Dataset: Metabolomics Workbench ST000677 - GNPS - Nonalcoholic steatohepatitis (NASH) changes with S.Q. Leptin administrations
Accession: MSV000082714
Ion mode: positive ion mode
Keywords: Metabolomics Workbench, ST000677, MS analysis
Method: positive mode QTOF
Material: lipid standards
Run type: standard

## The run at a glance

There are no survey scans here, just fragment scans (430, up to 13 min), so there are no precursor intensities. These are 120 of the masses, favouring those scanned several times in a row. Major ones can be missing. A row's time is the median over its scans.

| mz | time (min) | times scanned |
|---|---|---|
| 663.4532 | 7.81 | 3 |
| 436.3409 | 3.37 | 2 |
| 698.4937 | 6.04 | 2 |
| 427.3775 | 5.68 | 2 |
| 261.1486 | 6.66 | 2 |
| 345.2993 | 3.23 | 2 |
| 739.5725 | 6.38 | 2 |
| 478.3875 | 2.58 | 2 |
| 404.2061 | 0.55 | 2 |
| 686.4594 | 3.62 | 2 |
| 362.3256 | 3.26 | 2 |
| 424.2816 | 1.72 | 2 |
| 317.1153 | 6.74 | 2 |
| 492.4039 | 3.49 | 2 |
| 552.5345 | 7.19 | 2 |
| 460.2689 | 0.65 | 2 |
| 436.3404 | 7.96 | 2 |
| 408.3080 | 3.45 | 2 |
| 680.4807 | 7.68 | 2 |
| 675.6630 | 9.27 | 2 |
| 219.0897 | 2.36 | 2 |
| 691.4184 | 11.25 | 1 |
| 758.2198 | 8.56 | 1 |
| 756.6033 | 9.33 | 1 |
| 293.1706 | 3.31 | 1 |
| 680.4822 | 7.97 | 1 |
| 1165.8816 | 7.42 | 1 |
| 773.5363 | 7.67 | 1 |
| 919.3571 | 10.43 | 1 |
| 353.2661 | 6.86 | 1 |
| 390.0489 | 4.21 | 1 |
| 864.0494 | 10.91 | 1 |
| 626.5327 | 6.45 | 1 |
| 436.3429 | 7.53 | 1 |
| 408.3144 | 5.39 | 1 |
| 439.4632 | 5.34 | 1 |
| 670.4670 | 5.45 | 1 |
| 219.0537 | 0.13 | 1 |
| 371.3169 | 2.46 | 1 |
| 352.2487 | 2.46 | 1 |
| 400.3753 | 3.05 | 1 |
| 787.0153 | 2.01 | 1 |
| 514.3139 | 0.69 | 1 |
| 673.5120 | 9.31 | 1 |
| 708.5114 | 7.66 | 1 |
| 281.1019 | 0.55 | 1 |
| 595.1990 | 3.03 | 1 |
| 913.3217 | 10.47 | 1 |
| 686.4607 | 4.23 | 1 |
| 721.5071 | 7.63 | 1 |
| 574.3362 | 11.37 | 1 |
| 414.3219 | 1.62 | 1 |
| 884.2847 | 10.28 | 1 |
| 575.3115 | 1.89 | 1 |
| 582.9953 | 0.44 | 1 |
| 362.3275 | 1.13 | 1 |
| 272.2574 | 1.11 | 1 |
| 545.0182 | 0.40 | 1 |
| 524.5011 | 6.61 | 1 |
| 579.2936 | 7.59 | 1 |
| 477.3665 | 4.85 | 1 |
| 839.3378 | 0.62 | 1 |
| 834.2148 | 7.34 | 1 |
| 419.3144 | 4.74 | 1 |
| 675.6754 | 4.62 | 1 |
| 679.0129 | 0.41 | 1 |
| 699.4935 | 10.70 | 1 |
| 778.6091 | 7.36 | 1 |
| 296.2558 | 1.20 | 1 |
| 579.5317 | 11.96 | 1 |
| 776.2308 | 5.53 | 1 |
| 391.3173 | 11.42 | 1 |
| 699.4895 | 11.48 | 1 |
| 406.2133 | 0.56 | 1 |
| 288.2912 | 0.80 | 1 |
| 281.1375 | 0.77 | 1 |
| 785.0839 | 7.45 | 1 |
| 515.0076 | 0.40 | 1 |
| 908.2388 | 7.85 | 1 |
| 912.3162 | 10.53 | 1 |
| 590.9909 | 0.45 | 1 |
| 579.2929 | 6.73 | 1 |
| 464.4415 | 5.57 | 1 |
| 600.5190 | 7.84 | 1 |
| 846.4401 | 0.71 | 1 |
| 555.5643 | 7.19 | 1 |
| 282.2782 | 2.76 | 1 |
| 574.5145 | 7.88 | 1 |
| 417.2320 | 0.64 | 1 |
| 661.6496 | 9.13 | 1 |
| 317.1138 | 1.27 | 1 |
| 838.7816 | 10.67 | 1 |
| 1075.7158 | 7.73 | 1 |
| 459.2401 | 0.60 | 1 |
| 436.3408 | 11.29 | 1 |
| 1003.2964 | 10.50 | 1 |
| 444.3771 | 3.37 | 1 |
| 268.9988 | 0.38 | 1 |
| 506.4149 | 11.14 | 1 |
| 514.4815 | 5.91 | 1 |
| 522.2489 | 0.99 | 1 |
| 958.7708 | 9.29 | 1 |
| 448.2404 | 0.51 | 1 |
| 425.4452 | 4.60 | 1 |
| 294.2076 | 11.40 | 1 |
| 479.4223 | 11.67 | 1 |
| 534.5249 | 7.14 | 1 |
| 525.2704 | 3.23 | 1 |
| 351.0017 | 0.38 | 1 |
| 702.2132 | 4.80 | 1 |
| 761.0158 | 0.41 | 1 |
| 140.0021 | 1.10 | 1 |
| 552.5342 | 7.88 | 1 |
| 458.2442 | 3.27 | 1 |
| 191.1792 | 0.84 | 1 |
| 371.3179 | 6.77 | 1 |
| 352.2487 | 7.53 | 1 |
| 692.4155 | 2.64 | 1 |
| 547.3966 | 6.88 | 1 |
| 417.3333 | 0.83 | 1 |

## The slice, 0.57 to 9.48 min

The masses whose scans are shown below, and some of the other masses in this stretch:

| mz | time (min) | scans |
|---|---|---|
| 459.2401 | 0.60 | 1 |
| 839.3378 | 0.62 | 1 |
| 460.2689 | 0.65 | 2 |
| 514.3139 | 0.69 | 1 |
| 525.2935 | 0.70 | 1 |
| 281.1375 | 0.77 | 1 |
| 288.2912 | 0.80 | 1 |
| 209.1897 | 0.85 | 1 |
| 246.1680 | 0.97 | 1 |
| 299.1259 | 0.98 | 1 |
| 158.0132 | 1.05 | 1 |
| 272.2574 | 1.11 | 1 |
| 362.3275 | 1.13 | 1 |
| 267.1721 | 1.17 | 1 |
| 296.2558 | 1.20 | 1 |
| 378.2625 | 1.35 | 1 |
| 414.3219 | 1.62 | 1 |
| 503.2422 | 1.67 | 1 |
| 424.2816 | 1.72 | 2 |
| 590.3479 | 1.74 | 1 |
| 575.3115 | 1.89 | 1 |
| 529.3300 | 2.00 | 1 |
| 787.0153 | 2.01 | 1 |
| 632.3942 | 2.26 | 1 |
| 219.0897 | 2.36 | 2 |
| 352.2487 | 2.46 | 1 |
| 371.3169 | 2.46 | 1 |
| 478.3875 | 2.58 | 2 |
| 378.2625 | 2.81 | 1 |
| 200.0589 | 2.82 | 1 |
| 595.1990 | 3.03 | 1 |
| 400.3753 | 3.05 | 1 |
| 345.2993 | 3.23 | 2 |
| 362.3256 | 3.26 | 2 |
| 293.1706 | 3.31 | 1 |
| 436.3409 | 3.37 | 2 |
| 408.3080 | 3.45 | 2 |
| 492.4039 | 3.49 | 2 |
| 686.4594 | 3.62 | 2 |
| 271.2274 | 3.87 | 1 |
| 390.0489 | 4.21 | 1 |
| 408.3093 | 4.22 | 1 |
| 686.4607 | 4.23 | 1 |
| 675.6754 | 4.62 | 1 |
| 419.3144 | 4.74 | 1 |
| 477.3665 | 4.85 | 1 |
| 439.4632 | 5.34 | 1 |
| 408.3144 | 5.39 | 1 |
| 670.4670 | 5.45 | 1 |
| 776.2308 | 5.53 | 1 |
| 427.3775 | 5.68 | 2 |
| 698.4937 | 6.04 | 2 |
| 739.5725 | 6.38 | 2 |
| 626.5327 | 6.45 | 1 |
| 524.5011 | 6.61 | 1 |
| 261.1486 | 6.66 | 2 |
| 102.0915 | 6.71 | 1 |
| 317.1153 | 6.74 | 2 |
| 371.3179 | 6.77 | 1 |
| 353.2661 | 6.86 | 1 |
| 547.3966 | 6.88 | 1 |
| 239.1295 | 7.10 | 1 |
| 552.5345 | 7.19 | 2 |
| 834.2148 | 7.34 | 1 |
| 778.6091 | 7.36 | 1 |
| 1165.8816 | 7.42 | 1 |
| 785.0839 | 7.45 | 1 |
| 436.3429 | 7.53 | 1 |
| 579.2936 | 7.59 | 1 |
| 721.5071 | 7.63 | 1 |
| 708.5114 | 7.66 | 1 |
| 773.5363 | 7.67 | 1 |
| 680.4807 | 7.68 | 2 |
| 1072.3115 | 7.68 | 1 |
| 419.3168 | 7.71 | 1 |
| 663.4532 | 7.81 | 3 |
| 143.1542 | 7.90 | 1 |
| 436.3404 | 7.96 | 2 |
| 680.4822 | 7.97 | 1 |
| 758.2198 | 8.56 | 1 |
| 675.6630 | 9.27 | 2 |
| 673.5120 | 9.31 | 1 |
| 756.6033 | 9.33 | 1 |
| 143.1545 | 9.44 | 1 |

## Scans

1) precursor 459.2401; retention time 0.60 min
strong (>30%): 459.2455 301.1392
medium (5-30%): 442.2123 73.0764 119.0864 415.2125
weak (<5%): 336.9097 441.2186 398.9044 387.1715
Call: Precursor loses NH3 to 442.2123. Fragments with one fitting formula: 119.0864 C9H11+, 73.0764 C3H9N2+. Candidate ion formulas, none certain: C24H35N4O3S+, score 0.22; C27H31N4O3+, score 0.17. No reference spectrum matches.

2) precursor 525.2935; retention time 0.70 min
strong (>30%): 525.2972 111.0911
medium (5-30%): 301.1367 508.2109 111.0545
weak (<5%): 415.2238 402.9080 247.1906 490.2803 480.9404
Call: Fragments with one fitting formula: 111.0911 C6H11N2+, 111.0545 C5H7N2O+. Candidate ion formulas, none certain: C30H41N2O6+, score 0.09. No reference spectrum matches.

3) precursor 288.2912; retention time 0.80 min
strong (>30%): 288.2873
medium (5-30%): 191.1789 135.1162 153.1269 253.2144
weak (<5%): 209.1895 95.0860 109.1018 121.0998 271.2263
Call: Candidate ion formulas, none certain: C17H38NO2+, score 0.25. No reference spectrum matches.

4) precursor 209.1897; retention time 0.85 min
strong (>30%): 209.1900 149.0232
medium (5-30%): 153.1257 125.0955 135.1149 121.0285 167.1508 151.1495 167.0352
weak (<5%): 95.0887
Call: Ion formula C14H25O+; adduct and structure open. A better scan would help confirm this.

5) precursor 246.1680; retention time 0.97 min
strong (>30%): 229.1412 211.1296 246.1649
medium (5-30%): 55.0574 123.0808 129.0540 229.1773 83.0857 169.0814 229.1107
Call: Precursor loses NH3 to 229.1412, H2O + NH3 to 211.1296. No confident formula. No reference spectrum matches.

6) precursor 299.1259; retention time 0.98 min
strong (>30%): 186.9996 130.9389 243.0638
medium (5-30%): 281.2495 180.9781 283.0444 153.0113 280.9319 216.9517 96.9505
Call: Precursor loses C4H8 to 243.0638. No confident formula. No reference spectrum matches.

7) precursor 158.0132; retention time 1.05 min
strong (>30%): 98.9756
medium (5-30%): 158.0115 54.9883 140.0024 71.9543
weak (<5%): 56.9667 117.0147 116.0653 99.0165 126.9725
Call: Reads as inorganic or metal-containing ion.

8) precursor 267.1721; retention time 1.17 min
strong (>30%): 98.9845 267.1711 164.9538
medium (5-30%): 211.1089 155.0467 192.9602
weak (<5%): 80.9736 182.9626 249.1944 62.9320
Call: Likely Tributyl phosphate, CCCCOP(=O)(OCCCC)OCCCC (C12H27O4P, [M+H]+). Likely class: Organic phosphoric acids and derivatives.
Peak formulas, by exact mass: 98.9845 H4O4P+ (loss of C12H24); 155.0467 C4H12O4P+ (loss of C8H16); 211.1089 C8H20O4P+ from *OP(=O)(OCCCC)OCCCC; 267.1711 C12H28O4P+ (precursor)
Possible structures for C12H27O4P [M+H]+ (probability): Tributyl phosphate, CCCCOP(=O)(OCCCC)OCCCC, p=0.89; not listed, p=0.11

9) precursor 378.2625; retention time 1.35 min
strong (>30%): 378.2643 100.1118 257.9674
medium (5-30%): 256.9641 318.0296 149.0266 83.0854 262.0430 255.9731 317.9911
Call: Ion C22H36NO4+, likely [M+H]+ of C22H35NO4; structure open. Likely class: Benzene and substituted derivatives.
Peak formulas, by exact mass: 83.0854 C6H11+; 100.1118 C6H14N+; 378.2643 C22H36NO4+ (precursor)

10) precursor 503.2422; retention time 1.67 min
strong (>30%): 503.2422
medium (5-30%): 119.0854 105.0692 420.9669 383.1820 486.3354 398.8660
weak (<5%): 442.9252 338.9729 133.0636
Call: Fragments with one fitting formula: 119.0854 C9H11+, 105.0692 C8H9+. No confident formula. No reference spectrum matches.

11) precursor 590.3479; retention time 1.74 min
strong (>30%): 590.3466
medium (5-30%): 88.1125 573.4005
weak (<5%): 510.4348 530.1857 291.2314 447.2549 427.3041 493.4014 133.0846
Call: Fragments with one fitting formula: 88.1125 C5H14N+. Candidate ion formulas, none certain: C36H48NO6+, score 0.11. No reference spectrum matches.

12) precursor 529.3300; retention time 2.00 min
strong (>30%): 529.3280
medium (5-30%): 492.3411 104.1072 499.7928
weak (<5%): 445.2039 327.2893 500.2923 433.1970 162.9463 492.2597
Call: Fragments with one fitting formula: 104.1072 C5H14NO+. Possible markers: 104.1072 (choline). No confident formula. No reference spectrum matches.

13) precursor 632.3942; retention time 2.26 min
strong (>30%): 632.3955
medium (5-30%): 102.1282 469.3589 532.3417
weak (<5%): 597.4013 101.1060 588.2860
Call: Fragments with one fitting formula: 102.1282 C6H16N+, 101.1060 C5H13N2+. No confident formula. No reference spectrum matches.

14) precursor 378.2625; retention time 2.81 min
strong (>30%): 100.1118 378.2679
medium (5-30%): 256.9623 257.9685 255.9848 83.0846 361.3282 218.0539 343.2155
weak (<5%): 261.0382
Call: Fragments with one fitting formula: 100.1118 C6H14N+, 83.0846 C6H11+. Candidate ion formulas, none certain: C22H36NO4+, score 0.25. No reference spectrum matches.

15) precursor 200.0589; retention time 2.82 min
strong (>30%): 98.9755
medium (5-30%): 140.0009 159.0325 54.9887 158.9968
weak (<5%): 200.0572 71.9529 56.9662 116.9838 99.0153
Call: Reads as calcium adduct ion (CaC7H14NO3+).

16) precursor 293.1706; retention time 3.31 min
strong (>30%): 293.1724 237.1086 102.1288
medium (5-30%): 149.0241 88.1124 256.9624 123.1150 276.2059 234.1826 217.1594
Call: Precursor loses C4H8 to 237.1086. Fragments with one fitting formula: 88.1124 C5H14N+. No confident formula. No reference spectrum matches.

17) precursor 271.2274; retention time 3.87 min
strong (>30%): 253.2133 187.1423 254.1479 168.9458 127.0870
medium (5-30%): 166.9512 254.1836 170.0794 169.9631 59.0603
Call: Best ion formula, uncertain: C16H31O3+.

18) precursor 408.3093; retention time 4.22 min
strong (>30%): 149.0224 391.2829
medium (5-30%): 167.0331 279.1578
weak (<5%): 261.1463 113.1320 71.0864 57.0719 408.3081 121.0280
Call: Ion C24H42NO4+, likely [M+NH4]+ of C24H38O4; structure open. Likely class: Benzene and substituted derivatives.
Peak formulas, by exact mass: 149.0224 C8H5O3+; 167.0331 C8H7O4+; 279.1578 C16H23O4+ (loss of C8H19N); 391.2829 C24H39O4+ (loss of NH3); 408.3081 C24H42NO4+ (precursor)

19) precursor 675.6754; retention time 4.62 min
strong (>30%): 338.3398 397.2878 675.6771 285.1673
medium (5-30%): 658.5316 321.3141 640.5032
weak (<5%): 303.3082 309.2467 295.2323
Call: Ion formula C44H87N2O2+; adduct and structure open. A better scan would help confirm this.
Peak formulas, by exact mass: 321.3141 C22H41O+; 338.3398 C22H44NO+; 675.6771 C44H87N2O2+ (precursor)

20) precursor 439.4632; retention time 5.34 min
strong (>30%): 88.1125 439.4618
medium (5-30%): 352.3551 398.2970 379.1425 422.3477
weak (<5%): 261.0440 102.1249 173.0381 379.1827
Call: Ion C28H59N2O+, likely [M]+ of C28H59N2O; structure open.
Peak formulas, by exact mass: 88.1125 C5H14N+; 352.3551 C23H46NO+ (loss of C5H13N); 439.4618 C28H59N2O+ (precursor)

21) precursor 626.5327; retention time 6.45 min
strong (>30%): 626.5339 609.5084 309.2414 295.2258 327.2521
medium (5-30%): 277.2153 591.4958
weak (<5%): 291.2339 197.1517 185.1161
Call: Precursor loses NH3 to 609.5084, H2O + NH3 to 591.4958. No confident formula. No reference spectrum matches.

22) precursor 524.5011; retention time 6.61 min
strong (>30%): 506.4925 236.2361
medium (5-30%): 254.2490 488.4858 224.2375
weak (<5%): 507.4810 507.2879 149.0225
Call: Probably Cer 33:1;O2, C33H65NO3, as [M+H]+.
Peak formulas, by exact mass: 224.2375 C15H30N+; 236.2361 C16H30N+; 254.2490 C16H32NO+; 506.4925 C33H64NO2+ (loss of H2O)

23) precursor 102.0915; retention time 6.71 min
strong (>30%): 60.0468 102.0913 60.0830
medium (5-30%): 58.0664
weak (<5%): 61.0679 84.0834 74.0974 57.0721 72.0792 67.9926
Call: Best ion formula, uncertain: C5H12NO+.

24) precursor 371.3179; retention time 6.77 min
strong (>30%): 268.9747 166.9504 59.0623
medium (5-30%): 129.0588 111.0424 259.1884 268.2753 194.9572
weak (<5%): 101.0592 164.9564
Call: Best ion formula, uncertain: C22H43O4+. The call may need more than this one scan. Much of the strong signal is not assigned to this ion.

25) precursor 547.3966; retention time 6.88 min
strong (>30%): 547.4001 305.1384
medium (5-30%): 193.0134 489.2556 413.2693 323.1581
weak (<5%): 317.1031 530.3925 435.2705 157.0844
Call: Ion C33H55O6+, likely [M+H]+ of C33H54O6; structure open. Likely class: Benzene and substituted derivatives.
Peak formulas, by exact mass: 193.0134 C9H5O5+; 305.1384 C17H21O5+; 547.4001 C33H55O6+ (precursor)
Possible structures for C33H54O6 [M+H]+ (probability): trioctyl benzene-1,2,4-tricarboxylate, CCCCCCCCOC(=O)c1ccc(C(=O)OCCCCCCCC)c(C(=O)OCCCCCCCC)c1, p=0.18; Tris(2-ethylhexyl)trimellitate, CCCCC(CC)COC(=O)c1ccc(C(=O)OCC(CC)CCCC)c(C(=O)OCC(CC)CCCC)c1, p=0.12; tris(6-methylheptyl) benzene-1,2,4-tricarboxylate, CC(C)CCCCCOC(=O)c1ccc(C(=O)OCCCCCC(C)C)c(C(=O)OCCCCCC(C)C)c1, p=0.08; trioctan-2-yl benzene-1,2,4-tricarboxylate, CCCCCCC(C)OC(=O)c1ccc(C(=O)OC(C)CCCCCC)c(C(=O)OC(C)CCCCCC)c1, p=0.04; not listed, p=0.58

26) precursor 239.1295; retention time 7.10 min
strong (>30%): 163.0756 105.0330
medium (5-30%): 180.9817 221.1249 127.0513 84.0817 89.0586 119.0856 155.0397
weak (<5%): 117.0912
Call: Fragments with one fitting formula: 119.0856 C9H11+, 89.0586 C4H9O2+, 84.0817 C5H10N+. No confident formula. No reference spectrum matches.

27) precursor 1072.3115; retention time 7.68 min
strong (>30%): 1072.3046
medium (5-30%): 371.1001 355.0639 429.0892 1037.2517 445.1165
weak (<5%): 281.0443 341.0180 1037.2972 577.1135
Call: Reads as siloxane background ion.

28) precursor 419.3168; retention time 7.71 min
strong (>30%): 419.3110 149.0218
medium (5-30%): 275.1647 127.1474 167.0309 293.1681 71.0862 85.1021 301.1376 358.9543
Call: Fragments with one fitting formula: 127.1474 C9H19+, 85.1021 C6H13+, 71.0862 C5H11+. No confident formula. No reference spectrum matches.

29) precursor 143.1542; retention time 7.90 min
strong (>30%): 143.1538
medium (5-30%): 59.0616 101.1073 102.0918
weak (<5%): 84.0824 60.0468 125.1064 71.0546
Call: Best ion formula, uncertain: C8H19N2+. This ion alone may not settle the call.

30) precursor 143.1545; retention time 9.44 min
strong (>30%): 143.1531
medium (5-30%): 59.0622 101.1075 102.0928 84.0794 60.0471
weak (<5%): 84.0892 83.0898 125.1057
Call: Ion C8H19N2+, likely [M+H]+ of C8H18N2; structure open.

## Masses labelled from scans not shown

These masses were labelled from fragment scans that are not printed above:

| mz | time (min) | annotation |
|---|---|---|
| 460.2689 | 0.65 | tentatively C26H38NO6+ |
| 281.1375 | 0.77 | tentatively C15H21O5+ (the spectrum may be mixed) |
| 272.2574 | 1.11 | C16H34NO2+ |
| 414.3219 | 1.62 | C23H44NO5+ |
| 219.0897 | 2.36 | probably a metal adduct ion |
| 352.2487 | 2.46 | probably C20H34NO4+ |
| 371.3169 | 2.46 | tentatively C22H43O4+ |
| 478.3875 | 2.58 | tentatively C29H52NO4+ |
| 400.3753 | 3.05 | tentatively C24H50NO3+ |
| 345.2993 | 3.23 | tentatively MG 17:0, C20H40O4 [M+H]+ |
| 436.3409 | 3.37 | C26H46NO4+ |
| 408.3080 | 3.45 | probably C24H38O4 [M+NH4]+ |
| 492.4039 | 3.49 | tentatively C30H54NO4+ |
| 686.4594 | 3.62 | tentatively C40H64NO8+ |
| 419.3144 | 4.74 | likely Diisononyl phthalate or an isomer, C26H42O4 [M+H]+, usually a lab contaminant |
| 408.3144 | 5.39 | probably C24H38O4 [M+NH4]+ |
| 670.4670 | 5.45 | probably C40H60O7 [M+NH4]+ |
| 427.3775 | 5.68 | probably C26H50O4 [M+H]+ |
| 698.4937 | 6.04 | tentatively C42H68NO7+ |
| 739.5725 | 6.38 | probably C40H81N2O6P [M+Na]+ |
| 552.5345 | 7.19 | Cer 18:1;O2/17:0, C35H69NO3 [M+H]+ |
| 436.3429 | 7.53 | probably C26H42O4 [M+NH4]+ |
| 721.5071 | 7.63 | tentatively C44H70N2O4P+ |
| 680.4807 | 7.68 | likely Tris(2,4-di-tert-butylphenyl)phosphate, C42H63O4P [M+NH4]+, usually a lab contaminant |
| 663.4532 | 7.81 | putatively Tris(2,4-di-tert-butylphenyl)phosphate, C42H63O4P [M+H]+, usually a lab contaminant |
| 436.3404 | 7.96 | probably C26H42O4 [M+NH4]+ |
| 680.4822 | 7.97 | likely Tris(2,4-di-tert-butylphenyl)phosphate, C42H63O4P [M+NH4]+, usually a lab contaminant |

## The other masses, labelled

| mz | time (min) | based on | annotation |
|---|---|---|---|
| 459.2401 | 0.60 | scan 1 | unknown |
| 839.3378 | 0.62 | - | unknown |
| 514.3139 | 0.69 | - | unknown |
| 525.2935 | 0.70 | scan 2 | unknown |
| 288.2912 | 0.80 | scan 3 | unknown |
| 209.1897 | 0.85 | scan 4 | probably C14H25O+ |
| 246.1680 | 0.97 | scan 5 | unknown |
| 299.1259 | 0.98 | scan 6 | unknown |
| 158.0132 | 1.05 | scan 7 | probably an inorganic or metal-containing ion |
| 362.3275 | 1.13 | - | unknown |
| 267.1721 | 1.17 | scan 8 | likely Tributyl phosphate, C12H27O4P [M+H]+, usually a lab contaminant |
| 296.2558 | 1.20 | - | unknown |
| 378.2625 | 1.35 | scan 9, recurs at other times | probably C22H35NO4 [M+H]+ (perhaps background, or a peak's tail) |
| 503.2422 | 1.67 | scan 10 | unknown |
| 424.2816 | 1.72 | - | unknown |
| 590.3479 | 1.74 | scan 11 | unknown |
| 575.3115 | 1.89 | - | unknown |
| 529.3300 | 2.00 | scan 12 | unknown |
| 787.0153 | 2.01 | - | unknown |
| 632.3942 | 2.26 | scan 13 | unknown |
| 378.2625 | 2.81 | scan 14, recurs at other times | unknown (perhaps background, or a peak's tail) |
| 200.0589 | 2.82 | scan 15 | probably a calcium adduct ion |
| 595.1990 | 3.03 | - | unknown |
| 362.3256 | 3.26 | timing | probably [M+NH4]+ of the molecule that gives 345.2993 (tentatively MG 17:0) |
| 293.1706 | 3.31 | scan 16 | unknown |
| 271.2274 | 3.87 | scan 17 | tentatively C16H31O3+ |
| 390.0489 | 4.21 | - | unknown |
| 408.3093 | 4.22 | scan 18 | probably C24H38O4 [M+NH4]+ |
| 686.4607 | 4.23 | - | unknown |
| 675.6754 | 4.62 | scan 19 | probably C44H87N2O2+ |
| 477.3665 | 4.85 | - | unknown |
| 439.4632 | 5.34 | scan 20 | probably C28H59N2O [M]+ |
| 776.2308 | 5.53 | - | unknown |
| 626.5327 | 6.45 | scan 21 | unknown |
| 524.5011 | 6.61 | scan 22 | likely Cer 33:1;O2, C33H65NO3 [M+H]+ |
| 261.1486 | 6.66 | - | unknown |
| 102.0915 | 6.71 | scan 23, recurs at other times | tentatively C5H12NO+ (perhaps background, or a peak's tail) |
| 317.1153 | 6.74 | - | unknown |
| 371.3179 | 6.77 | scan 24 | tentatively C22H43O4+ (the spectrum may be mixed) |
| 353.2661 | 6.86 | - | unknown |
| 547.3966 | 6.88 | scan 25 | probably C33H54O6 [M+H]+ |
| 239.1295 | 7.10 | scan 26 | unknown |
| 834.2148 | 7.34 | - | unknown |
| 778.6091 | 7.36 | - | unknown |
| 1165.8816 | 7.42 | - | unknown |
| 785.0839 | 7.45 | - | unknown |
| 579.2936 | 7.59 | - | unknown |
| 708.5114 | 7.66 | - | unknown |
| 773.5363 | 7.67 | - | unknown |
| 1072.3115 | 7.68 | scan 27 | probably a siloxane background ion |
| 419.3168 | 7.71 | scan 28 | unknown |
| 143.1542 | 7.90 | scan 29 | tentatively C8H19N2+ |
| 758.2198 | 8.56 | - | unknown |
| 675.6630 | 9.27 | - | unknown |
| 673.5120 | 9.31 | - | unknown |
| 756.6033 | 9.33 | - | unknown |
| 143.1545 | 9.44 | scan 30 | probably C8H18N2 [M+H]+ |

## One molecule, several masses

- At 3.23 min, 2 masses probably come from one molecule, tentatively MG 17:0 (C20H40O4): 345.2993 [M+H]+ and 362.3256 [M+NH4]+.